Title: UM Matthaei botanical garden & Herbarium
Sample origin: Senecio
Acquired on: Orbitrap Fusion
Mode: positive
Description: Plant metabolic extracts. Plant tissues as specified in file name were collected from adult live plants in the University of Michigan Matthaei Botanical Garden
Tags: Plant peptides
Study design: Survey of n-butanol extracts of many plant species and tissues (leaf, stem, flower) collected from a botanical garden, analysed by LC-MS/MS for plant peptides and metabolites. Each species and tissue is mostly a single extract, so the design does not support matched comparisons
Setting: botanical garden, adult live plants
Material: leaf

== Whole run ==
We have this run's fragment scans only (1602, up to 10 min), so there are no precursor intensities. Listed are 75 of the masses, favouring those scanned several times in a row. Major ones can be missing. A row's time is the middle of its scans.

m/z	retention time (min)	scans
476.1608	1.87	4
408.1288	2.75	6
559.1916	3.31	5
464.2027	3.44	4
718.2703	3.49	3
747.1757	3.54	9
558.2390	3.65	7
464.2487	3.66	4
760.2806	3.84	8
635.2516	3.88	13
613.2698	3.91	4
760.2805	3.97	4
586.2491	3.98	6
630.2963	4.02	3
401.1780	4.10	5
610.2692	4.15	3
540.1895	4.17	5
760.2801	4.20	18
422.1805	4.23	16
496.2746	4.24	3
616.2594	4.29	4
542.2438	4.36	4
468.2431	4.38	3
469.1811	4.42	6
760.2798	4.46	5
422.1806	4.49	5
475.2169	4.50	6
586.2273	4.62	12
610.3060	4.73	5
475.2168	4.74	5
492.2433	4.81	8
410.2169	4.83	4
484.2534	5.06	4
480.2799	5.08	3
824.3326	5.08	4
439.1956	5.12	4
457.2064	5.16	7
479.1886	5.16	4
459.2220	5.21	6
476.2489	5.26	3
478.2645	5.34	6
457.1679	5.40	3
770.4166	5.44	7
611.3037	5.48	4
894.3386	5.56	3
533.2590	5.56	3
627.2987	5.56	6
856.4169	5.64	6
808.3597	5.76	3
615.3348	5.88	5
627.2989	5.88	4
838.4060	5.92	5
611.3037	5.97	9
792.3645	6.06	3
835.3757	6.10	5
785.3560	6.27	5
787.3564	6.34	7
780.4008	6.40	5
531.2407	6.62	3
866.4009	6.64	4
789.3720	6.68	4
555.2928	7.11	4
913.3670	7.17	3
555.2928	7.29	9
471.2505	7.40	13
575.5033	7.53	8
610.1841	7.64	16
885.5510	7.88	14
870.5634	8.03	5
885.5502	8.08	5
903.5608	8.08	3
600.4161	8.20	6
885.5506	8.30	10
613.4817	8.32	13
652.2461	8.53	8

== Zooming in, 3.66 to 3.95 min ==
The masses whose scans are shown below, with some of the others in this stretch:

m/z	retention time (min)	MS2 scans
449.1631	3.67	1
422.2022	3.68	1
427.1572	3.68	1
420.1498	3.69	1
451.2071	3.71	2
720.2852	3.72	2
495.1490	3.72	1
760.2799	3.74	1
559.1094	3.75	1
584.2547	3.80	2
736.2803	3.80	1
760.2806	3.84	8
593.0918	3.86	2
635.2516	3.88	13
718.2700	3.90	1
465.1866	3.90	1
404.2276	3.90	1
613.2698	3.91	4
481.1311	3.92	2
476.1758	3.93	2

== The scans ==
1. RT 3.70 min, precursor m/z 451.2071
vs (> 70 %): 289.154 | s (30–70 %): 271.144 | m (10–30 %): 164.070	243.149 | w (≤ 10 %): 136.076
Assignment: Ion C22H31N2O8+, likely [M+H]+ of C22H30N2O8; structure open.
Peak assignments:
  136.076 C8H10NO+
  164.070 C9H10NO2+
  243.149 C15H19N2O+
  271.144 C16H19N2O2+
  289.154 C16H21N2O3+

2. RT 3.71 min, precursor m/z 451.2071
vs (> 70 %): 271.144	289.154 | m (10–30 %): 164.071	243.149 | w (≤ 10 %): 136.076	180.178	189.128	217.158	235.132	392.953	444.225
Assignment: Ion C22H31N2O8+, likely [M+H]+ of C22H30N2O8; structure open.
Peak assignments:
  136.076 C8H10NO+
  164.071 C9H10NO2+
  217.158 C15H21O+
  243.149 C15H19N2O+
  271.144 C16H19N2O2+
  289.154 C16H21N2O3+

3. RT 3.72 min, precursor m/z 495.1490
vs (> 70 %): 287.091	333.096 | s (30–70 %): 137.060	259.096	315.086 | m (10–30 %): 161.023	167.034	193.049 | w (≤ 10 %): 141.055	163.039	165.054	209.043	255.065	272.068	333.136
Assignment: The ion is C23H27O12+.
Peak assignments:
  137.060 C8H9O2+
  141.055 C7H9O3+
  161.023 C9H5O3+
  163.039 C9H7O3+
  165.054 C9H9O3+
  167.034 C8H7O4+
  193.049 C10H9O4+
  255.065 C15H11O4+
  259.096 C15H15O4+
  287.091 C16H15O5+
  315.086 C17H15O6+
  333.096 C17H17O7+

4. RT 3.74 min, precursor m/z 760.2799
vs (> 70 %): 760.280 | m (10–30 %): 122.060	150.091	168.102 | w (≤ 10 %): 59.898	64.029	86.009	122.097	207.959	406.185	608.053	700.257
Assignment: Losses from the precursor: C2H4O2 to 700.257. By mass alone: 122.097 C8H12N+, 122.060 C7H8NO+. No formula scored well. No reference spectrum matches.

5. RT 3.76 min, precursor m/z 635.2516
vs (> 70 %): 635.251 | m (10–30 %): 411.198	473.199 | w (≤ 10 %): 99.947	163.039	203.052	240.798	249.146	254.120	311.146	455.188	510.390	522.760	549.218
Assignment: Ion C26H44NaO16+, likely [M+Na]+ of C26H44O16; structure open.
Structure candidates for C26H44O16 [M+Na]+, most likely first:
  CC(CC=CCC(C)C(CC(=O)O)OC1OC(CO)C(O)C(O)C1O)C(CC(=O)O)OC1OC(CO)C(O)C(O)C1O (19%)
  other (81%)
Peak assignments:
  163.039 C9H7O3+
  203.052 C6H12NaO6+
  249.146 C13H22NaO3+
  311.146 C14H24NaO6+
  411.198 C19H32NaO8+
  455.188 C20H32NaO10+
  473.199 C20H34NaO11+
  635.251 C26H44NaO16+ precursor

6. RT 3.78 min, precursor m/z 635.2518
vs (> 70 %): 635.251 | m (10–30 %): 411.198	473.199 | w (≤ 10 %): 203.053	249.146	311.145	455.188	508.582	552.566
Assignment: Ion C26H44NaO16+, likely [M+Na]+ of C26H44O16; structure open.
Structure candidates for C26H44O16 [M+Na]+, most likely first:
  CC(CC=CCC(C)C(CC(=O)O)OC1OC(CO)C(O)C(O)C1O)C(CC(=O)O)OC1OC(CO)C(O)C(O)C1O (19%)
  other (81%)
Peak assignments:
  203.053 C6H12NaO6+
  249.146 C13H22NaO3+
  311.145 C14H24NaO6+
  411.198 C19H32NaO8+
  455.188 C20H32NaO10+
  473.199 C20H34NaO11+
  635.251 C26H44NaO16+ precursor

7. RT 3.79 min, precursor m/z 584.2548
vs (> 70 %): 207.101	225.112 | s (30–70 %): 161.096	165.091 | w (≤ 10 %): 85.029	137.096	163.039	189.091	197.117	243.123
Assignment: Ion C24H42NO15+, likely [M+NH4]+ of C24H38O15; structure open.
Peak assignments:
  137.096 C9H13O+
  161.096 C11H13O+
  163.039 C9H7O3+
  165.091 C10H13O2+
  189.091 C12H13O2+
  207.101 C12H15O3+
  225.112 C12H17O4+
  243.123 C12H19O5+

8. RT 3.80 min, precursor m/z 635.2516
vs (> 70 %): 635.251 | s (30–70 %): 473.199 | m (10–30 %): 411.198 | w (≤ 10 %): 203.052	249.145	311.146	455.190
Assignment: Ion C26H44NaO16+, likely [M+Na]+ of C26H44O16; structure open.
Structure candidates for C26H44O16 [M+Na]+, most likely first:
  CC(CC=CCC(C)C(CC(=O)O)OC1OC(CO)C(O)C(O)C1O)C(CC(=O)O)OC1OC(CO)C(O)C(O)C1O (19%)
  other (81%)
Peak assignments:
  203.052 C6H12NaO6+
  249.145 C13H22NaO3+
  311.146 C14H24NaO6+
  411.198 C19H32NaO8+
  455.190 C20H32NaO10+
  473.199 C20H34NaO11+
  635.251 C26H44NaO16+ precursor

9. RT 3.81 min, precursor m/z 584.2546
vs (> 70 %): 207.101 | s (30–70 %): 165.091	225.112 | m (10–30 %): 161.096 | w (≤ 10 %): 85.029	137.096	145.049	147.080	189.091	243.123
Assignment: Ion C24H42NO15+, likely [M+NH4]+ of C24H38O15; structure open.
Peak assignments:
  85.029 C4H5O2+
  137.096 C9H13O+
  161.096 C11H13O+
  165.091 C10H13O2+
  189.091 C12H13O2+
  207.101 C12H15O3+
  225.112 C12H17O4+
  243.123 C12H19O5+

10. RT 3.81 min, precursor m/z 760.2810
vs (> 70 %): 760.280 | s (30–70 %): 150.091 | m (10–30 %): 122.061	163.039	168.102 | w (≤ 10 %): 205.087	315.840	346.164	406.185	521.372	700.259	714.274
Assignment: Losses from the precursor: CH2O2 to 714.274, C2H4O2 to 700.259. By mass alone: 150.091 C9H12NO+, 122.061 C7H8NO+. No formula scored well. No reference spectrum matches.

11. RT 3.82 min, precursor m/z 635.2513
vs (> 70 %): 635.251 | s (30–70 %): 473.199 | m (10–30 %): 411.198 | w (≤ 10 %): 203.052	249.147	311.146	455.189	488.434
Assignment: Ion C26H44NaO16+, likely [M+Na]+ of C26H44O16; structure open.
Structure candidates for C26H44O16 [M+Na]+, most likely first:
  CC(CC=CCC(C)C(CC(=O)O)OC1OC(CO)C(O)C(O)C1O)C(CC(=O)O)OC1OC(CO)C(O)C(O)C1O (19%)
  other (81%)
Peak assignments:
  203.052 C6H12NaO6+
  249.147 C13H22NaO3+
  311.146 C14H24NaO6+
  411.198 C19H32NaO8+
  455.189 C20H32NaO10+
  473.199 C20H34NaO11+
  635.251 C26H44NaO16+ precursor

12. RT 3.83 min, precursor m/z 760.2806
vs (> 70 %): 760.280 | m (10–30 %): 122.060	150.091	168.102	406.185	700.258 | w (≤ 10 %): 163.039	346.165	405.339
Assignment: Losses from the precursor: C2H4O2 to 700.258. By mass alone: 122.060 C7H8NO+. No formula scored well. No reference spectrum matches.

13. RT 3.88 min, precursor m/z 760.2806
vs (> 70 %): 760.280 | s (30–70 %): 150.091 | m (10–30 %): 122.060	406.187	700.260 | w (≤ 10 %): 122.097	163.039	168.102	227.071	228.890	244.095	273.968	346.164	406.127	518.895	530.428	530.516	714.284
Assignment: Losses from the precursor: C2H4O2 to 700.260. By mass alone: 122.097 C8H12N+, 122.060 C7H8NO+. No formula scored well. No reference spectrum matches.

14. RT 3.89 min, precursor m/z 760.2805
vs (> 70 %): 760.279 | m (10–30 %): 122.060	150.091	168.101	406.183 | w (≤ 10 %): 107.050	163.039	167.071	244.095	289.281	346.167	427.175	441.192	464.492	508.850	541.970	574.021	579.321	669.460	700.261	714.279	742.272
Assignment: Losses from the precursor: H2O to 742.272, C2H4O2 to 700.261. By mass alone: 107.050 C7H7O+. No formula scored well. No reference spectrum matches.

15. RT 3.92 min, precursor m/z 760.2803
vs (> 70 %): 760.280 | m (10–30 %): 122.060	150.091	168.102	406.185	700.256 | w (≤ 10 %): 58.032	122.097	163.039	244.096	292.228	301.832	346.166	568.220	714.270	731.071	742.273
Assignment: Losses from the precursor: H2O to 742.273. By mass alone: 122.097 C8H12N+, 122.060 C7H8NO+. No formula scored well. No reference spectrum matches.

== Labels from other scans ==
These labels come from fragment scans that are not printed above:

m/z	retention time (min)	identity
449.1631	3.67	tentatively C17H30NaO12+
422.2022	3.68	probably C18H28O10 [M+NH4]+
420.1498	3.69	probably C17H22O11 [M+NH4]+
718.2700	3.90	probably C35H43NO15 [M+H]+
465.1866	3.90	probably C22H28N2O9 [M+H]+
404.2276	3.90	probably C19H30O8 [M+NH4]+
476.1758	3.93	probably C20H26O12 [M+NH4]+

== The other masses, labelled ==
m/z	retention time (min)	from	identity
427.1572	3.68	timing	probably [M+Na]+ of the molecule that gives 422.2022 (C18H28O10)
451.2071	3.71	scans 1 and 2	probably C22H30N2O8 [M+H]+
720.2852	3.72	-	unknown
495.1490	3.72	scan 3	C23H27O12+
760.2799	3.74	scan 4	unknown
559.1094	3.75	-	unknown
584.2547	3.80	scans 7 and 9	probably C24H38O15 [M+NH4]+
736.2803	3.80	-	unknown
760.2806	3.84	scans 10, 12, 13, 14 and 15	unknown
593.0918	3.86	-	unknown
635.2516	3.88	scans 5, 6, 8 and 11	probably C26H44O16 [M+Na]+
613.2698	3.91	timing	probably [M+H]+ of the molecule that gives 635.2516 (C26H44O16)
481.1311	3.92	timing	probably [M+Na]+ of the molecule that gives 476.1758 (C20H26O12)

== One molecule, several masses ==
- At 3.68 min, 2 masses probably come from one molecule, C18H28O10: 422.2022 [M+NH4]+ and 427.1572 [M+Na]+.
- At 3.88 min, 2 masses probably come from one molecule, C26H44O16: 635.2516 [M+Na]+ and 613.2698 [M+H]+.
- At 3.93 min, 2 masses probably come from one molecule, C20H26O12: 476.1758 [M+NH4]+ and 481.1311 [M+Na]+.